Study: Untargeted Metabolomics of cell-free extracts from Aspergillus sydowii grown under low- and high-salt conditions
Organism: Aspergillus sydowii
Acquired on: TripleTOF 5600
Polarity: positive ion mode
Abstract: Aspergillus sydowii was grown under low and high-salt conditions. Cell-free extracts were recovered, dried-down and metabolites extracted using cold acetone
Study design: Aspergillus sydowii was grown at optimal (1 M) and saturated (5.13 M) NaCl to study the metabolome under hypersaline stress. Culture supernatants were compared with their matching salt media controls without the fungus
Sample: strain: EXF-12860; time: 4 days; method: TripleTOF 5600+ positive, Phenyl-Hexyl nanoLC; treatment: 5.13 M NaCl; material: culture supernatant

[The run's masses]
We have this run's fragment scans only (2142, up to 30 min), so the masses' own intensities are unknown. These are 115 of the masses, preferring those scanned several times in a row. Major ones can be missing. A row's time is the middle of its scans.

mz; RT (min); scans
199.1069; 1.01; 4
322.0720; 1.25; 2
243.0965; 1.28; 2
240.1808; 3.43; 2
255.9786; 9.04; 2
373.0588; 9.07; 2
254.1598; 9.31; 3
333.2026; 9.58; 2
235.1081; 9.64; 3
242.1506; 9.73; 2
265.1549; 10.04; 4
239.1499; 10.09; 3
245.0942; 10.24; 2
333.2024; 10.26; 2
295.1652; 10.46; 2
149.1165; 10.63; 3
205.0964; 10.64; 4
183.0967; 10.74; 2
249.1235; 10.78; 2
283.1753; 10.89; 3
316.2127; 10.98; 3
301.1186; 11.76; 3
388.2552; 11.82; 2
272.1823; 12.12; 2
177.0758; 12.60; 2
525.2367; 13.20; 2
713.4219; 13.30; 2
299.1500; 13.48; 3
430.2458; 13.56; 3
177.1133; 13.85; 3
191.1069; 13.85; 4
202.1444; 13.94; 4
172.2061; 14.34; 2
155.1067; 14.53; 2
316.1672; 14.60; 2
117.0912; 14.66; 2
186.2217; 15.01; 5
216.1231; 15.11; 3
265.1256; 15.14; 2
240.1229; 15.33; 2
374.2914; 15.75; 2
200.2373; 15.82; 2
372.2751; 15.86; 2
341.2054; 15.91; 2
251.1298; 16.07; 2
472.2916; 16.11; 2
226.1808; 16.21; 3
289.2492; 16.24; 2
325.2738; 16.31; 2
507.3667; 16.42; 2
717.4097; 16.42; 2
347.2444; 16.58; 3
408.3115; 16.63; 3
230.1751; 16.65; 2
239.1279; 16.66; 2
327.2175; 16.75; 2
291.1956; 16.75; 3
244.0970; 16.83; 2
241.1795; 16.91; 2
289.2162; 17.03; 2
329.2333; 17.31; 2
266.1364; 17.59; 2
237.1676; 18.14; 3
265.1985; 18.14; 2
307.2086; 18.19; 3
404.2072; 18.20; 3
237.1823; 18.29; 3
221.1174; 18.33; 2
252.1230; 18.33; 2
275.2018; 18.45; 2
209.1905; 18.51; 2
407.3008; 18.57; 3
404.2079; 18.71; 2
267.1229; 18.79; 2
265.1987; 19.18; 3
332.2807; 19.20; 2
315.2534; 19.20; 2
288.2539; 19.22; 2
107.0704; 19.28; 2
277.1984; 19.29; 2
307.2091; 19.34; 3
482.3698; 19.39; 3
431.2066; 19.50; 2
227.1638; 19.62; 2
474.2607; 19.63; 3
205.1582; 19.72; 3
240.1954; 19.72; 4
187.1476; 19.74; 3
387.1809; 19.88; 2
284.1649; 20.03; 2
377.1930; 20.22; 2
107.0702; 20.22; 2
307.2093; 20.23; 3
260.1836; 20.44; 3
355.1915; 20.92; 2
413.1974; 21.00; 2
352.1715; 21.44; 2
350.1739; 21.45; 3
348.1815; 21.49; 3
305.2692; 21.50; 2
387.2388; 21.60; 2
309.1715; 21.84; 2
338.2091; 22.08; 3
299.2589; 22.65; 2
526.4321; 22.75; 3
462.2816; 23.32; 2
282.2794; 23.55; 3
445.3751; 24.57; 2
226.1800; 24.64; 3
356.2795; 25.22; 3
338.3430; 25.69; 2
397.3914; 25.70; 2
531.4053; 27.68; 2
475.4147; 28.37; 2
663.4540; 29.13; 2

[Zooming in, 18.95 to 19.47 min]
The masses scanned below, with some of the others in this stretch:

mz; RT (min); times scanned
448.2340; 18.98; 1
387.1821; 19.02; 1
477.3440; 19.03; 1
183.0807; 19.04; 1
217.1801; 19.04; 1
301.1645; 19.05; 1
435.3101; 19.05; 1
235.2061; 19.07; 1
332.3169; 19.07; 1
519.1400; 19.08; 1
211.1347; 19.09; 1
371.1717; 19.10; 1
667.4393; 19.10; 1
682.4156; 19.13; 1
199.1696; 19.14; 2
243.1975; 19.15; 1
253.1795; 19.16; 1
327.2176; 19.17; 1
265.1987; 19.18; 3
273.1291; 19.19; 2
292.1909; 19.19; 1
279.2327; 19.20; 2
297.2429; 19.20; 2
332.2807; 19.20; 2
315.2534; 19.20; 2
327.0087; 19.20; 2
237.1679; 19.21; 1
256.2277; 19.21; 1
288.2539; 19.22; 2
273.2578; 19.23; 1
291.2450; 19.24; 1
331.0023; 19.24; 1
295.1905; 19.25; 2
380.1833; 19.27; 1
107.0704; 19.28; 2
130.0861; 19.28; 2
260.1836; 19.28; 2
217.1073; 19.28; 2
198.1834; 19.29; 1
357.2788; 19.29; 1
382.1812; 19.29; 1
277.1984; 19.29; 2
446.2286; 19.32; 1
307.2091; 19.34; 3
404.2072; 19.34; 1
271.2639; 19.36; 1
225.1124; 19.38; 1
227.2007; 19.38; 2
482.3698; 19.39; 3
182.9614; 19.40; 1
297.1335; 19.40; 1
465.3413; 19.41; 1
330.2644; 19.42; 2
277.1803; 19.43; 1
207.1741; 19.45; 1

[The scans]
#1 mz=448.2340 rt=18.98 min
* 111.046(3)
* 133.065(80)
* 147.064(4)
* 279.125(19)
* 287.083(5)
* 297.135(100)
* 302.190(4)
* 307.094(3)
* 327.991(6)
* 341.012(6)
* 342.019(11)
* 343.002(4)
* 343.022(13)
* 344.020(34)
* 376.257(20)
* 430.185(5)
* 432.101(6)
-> C24H34NO7+; most likely C24H30O7 as [M+NH4]+. No structure assigned. This scan alone may not settle the call.
Annotated peaks: 297.135 C15H21O6+ (C9H13NO lost) | 279.125 C15H19O5+ (C9H15NO2 lost) | 133.065 C9H9O+

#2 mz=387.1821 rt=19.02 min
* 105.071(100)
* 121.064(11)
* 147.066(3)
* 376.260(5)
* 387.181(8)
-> C22H27O6+; most likely C22H26O6 as [M+H]+. No structure assigned.
Candidates for C22H26O6 [M+H]+, with the chance of each: Cc1ccc(C2OC3COC(c4ccc(C)cc4)OC3C(C(O)CO)O2)cc1: 51% | Cc1ccc(C2OCC(C3OC(c4ccc(C)cc4)OC3C(O)CO)O2)cc1: 5% | Cc1ccc(C2OCC(C(O)C(O)C3COC(c4ccc(C)cc4)O3)O2)cc1: 4% | other: 40%
Annotated peaks: 387.181 C22H27O6+ precursor | 121.064 C8H9O+ | 105.071 C8H9+

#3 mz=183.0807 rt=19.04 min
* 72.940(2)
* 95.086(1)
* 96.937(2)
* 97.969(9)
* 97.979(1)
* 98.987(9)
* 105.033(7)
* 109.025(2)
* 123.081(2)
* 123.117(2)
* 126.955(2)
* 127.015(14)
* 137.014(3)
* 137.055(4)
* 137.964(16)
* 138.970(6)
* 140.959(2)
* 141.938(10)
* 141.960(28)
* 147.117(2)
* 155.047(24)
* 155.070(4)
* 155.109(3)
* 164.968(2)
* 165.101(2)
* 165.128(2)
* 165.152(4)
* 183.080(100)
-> Best ion formula, uncertain: C13H11O+. The call may need more than this one scan.

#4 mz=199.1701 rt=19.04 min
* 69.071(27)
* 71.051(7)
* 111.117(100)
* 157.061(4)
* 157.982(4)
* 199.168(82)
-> Composition C12H23O2+; not identified further.
Annotated peaks: 199.168 C12H23O2+ precursor | 111.117 C8H15+ (C4H8O2 lost) | 69.071 C5H9+ (C7H14O2 lost)

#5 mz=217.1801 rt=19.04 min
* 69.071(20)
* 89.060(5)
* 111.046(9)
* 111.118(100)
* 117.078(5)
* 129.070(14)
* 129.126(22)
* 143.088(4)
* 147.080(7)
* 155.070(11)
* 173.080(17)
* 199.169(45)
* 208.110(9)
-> C12H25O3+; most likely C12H24O3 as [M+H]+. No structure assigned.
Candidates for C12H24O3 [M+H]+, with the chance of each: CC(C)C(=O)OCC(C)(C)C(O)C(C)C: 20% | 3-hydroxy-2,4,4-trimethylpentyl 2-methylpropanoate, CC(C)C(=O)OCC(C)C(O)C(C)(C)C: 3% | Propanoic acid, 2-methyl-, 2-ethyl-3-hydroxyhexyl ester, CCCC(O)C(CC)COC(=O)C(C)C: 3% | other: 74%
Annotated peaks: 199.169 C12H23O2+ (H2O lost) | 111.118 C8H15+ (C4H10O3 lost) | 69.071 C5H9+ (C7H16O3 lost)

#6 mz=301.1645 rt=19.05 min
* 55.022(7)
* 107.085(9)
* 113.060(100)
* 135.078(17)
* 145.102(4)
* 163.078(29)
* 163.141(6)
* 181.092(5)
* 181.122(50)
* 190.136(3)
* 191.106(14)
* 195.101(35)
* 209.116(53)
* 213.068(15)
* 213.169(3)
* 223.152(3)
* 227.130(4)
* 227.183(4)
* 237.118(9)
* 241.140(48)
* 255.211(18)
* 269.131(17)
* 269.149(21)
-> Best ion formula, uncertain: C15H25O6+. This ion alone may not settle the call.

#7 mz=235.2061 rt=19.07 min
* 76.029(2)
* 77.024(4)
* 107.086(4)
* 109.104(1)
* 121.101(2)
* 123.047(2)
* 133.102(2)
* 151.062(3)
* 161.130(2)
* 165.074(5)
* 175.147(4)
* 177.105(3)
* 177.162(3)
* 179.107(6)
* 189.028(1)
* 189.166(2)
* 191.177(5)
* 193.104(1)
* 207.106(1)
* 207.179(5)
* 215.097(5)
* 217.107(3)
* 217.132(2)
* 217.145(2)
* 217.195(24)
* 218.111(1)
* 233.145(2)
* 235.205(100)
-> Composition C16H27O+; not identified further.

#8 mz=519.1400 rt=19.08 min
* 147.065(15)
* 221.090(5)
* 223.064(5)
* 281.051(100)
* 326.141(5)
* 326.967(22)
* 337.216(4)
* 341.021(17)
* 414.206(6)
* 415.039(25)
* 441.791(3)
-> Likely siloxane background ion.

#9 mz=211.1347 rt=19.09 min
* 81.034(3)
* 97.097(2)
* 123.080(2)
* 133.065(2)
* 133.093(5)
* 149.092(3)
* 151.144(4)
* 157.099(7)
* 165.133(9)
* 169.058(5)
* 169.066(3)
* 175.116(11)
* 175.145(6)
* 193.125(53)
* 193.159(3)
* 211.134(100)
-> C12H19O3+; most likely C12H18O3 as [M+H]+. No structure assigned.

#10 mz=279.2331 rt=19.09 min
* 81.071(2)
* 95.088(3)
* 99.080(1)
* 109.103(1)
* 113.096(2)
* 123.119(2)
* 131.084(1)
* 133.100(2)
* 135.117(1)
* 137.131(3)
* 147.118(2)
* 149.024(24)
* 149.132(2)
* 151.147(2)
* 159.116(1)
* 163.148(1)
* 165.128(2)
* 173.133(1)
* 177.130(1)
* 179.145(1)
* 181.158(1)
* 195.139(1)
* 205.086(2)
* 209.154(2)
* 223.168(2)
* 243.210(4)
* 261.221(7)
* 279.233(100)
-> C18H31O2+; most likely C18H30O2 as [M+H]+. No structure assigned.

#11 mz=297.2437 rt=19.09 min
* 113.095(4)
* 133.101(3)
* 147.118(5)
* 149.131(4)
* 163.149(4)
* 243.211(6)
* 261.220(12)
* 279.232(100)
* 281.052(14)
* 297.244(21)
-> Composition C18H33O3+; not identified further.
Annotated peaks: 297.244 C18H33O3+ precursor | 279.232 C18H31O2+ (H2O lost) | 243.211 C18H27+ (3 H2O lost) | 113.095 C7H13O+ (C11H20O2 lost)

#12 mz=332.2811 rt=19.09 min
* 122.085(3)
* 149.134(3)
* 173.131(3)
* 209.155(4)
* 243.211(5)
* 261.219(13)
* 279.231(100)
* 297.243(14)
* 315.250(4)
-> Best ion formula, uncertain: C18H38NO4+. This ion alone may not settle the call.
Annotated peaks: 297.243 C18H33O3+ (H2O + NH3 lost) | 279.231 C18H31O2+ (2 H2O + NH3 lost) | 243.211 C18H27+

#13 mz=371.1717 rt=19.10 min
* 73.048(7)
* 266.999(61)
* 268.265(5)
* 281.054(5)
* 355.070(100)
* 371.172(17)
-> Likely siloxane background ion.

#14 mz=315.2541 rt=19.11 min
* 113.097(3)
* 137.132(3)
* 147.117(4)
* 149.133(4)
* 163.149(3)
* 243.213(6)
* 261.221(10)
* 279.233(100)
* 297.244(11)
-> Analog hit: FA 18:2;O | [M+H]+ | delta +18.0106 | +H2O. That gives C18H35O4+. Likely change: water added: a hydrated form, or a less dehydrated ion of the same compound. The formula is firmer than the structure.
Annotated peaks: 297.244 C18H33O3+ (H2O lost) | 279.233 C18H31O2+ (2 H2O lost) | 261.221 C18H29O+ (3 H2O lost) | 243.213 C18H27+ | 163.149 C12H19+ | 149.133 C11H17+ | 147.117 C11H15+ | 137.132 C10H17+ (C8H18O4 lost) | 113.097 C7H13O+

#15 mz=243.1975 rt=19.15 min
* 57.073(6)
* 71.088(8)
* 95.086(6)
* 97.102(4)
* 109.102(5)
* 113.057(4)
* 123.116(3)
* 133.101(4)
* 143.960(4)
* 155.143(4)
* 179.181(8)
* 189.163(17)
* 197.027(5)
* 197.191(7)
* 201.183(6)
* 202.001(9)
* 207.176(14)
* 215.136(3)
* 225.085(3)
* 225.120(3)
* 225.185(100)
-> C14H27O3+; most likely C14H26O3 as [M+H]+. No structure assigned. Likely class: Fatty Acyls.
Annotated peaks: 225.185 C14H25O2+ (H2O lost) | 207.176 C14H23O+ (2 H2O lost) | 197.191 C13H25O+ (CH2O2 lost) | 189.163 C14H21+ (3 H2O lost) | 155.143 C10H19O+ (C4H8O2 lost) | 133.101 C10H13+ | 109.102 C8H13+ (C6H14O3 lost) | 97.102 C7H13+ (C7H14O3 lost) | 95.086 C7H11+ (C7H16O3 lost)

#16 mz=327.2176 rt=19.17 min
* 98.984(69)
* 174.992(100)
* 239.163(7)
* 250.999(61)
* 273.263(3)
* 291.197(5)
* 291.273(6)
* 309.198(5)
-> Best ion formula, uncertain: C18H31O5+. The call may need more than this one scan. Much of the strong signal is not assigned to this ion.

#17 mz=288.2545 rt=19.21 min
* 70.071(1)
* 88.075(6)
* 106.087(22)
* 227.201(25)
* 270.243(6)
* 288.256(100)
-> Lauryl diethanolamide, CCCCCCCCCCCC(=O)N(CCO)CCO or a close isomer (C16H33NO3, [M+H]+). Likely class: Fatty Acyls.
Candidates for C16H33NO3 [M+H]+, with the chance of each: Lauryl diethanolamide, CCCCCCCCCCCC(=O)N(CCO)CCO: 16% | other: 84%
Annotated peaks: 288.256 C16H34NO3+ precursor | 270.243 C16H32NO2+ (H2O lost) | 227.201 C14H27O2+ (C2H7NO lost) | 106.087 C4H12NO2+ (C12H22O lost) | 88.075 C4H10NO+

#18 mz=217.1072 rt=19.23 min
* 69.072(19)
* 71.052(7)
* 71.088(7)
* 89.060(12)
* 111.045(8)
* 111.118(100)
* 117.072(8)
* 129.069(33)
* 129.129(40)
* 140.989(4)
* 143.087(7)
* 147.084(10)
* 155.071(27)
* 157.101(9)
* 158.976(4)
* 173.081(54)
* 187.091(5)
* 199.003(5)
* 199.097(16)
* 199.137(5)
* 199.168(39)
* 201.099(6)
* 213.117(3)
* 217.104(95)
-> Best ion formula, uncertain: C10H17O5+. The call may need more than this one scan.
Candidates, with the chance of each: Lactone G (AA-DEG), O=C1CCCCC(=O)OCCOCCO1 as [M+H]+: 23% | bis(2-hydroxyethyl) hexanedioate, O=C(CCCCC(=O)OCCO)OCCO as [M+H-H2O]+: 7% | 6-[2-(2-hydroxyethoxy)ethoxy]-6-oxohexanoic acid, O=C(O)CCCCC(=O)OCCOCCO as [M+H-H2O]+: 3% | other: 67%
Annotated peaks: 199.097 C10H15O4+ (H2O lost) | 173.081 C8H13O4+ (C2H4O lost) | 155.071 C8H11O3+ (C2H6O2 lost) | 129.129 C8H17O+ (C2O4 lost) | 111.118 C8H15+ (C2H2O5 lost) | 111.045 C6H7O2+ (C4H10O3 lost) | 89.060 C4H9O2+ (C6H8O3 lost)

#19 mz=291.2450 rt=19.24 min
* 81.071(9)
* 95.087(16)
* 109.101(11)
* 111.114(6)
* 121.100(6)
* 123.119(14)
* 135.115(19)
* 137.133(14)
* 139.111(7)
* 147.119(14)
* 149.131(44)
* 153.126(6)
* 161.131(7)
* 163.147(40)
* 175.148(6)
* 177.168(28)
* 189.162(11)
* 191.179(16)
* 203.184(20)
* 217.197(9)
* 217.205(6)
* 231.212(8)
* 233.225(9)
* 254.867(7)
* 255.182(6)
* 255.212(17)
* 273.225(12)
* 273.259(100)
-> By mass alone: 137.133 C10H17+, 109.101 C8H13+, 95.087 C7H11+, 81.071 C6H9+.

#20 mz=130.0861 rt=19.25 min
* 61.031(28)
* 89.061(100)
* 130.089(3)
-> Composition C6H12NO2+; not identified further.
Annotated peaks: 89.061 C4H9O2+ (C2H3N lost)

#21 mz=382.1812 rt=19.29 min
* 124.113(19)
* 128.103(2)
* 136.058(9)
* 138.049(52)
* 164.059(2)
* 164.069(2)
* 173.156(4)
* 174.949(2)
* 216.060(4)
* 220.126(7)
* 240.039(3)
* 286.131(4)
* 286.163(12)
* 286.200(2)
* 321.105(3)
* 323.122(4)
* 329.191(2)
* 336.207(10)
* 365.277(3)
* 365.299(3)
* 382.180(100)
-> Neutral losses: C6H10O5 to 220.126. By mass alone: 124.113 C8H14N+.

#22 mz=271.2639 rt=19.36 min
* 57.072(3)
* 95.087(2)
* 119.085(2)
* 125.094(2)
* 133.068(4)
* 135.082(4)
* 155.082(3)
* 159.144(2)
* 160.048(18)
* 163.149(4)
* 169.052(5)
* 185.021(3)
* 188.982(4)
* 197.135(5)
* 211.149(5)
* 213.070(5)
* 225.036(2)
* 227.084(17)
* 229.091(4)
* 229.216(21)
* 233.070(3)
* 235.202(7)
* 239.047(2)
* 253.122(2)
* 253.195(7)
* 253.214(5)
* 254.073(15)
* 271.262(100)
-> Best ion formula, uncertain: C17H35O2+.

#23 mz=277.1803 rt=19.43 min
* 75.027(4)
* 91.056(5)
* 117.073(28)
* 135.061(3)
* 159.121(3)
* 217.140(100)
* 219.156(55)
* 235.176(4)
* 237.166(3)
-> Best ion formula, uncertain: C17H25O3+. The call may need more than this one scan. Much of the strong signal is not assigned to this ion.

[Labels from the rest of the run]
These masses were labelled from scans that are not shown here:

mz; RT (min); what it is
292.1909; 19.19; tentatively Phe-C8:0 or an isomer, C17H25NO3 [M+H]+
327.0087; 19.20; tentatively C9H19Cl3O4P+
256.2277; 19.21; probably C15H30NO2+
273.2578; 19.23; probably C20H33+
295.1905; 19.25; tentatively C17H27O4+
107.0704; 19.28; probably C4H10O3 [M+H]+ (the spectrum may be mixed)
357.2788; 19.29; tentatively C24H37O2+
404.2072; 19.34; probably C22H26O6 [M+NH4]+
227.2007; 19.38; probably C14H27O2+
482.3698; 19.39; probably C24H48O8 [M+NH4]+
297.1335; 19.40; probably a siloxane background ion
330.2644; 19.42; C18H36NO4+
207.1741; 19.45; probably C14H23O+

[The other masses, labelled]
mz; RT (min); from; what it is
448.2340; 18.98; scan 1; probably C24H30O7 [M+NH4]+
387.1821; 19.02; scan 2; probably C22H26O6 [M+H]+
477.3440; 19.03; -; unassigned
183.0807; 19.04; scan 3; tentatively C13H11O+
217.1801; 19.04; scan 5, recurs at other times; probably C12H24O3 [M+H]+ (perhaps background, or a peak's tail)
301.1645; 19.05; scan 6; tentatively C15H25O6+
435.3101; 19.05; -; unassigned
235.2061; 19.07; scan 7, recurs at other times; probably C16H27O+ (perhaps background, or a peak's tail)
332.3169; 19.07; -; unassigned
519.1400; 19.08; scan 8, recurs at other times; probably a siloxane background ion (perhaps background, or a peak's tail)
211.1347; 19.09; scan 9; probably C12H18O3 [M+H]+
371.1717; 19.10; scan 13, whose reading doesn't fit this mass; unassigned
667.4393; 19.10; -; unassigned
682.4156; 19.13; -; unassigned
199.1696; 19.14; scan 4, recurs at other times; C12H23O2+ (perhaps background, or a peak's tail)
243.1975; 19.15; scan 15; probably C14H26O3 [M+H]+
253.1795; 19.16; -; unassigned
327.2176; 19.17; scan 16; tentatively C18H31O5+ (the spectrum may be mixed)
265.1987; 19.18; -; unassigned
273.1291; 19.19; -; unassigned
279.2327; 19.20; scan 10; probably C18H30O2 [M+H]+
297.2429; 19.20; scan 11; C18H33O3+
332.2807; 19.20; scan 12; tentatively C18H38NO4+
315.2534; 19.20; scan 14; C18H35O4+
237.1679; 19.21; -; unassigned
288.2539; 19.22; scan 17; Lauryl diethanolamide or an isomer, C16H33NO3 [M+H]+, usually a lab contaminant
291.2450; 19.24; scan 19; unassigned
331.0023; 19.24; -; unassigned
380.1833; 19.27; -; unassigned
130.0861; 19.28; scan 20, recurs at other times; C6H12NO2+ (perhaps background, or a peak's tail)
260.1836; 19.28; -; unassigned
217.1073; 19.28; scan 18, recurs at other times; tentatively C10H17O5+ (perhaps background, or a peak's tail)
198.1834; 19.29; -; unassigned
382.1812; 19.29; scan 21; unassigned
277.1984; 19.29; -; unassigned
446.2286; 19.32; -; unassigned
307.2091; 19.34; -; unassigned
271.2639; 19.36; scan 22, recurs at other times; tentatively C17H35O2+ (perhaps background, or a peak's tail)
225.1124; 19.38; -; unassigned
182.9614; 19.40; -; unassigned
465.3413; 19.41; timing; probably [M+H]+ of the molecule that gives 482.3698 (C24H48O8)
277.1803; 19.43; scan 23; tentatively C17H25O3+ (the spectrum may be mixed)

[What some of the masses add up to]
- At 19.39 min, 2 masses probably come from one molecule, C24H48O8: 482.3698 [M+NH4]+ and 465.3413 [M+H]+.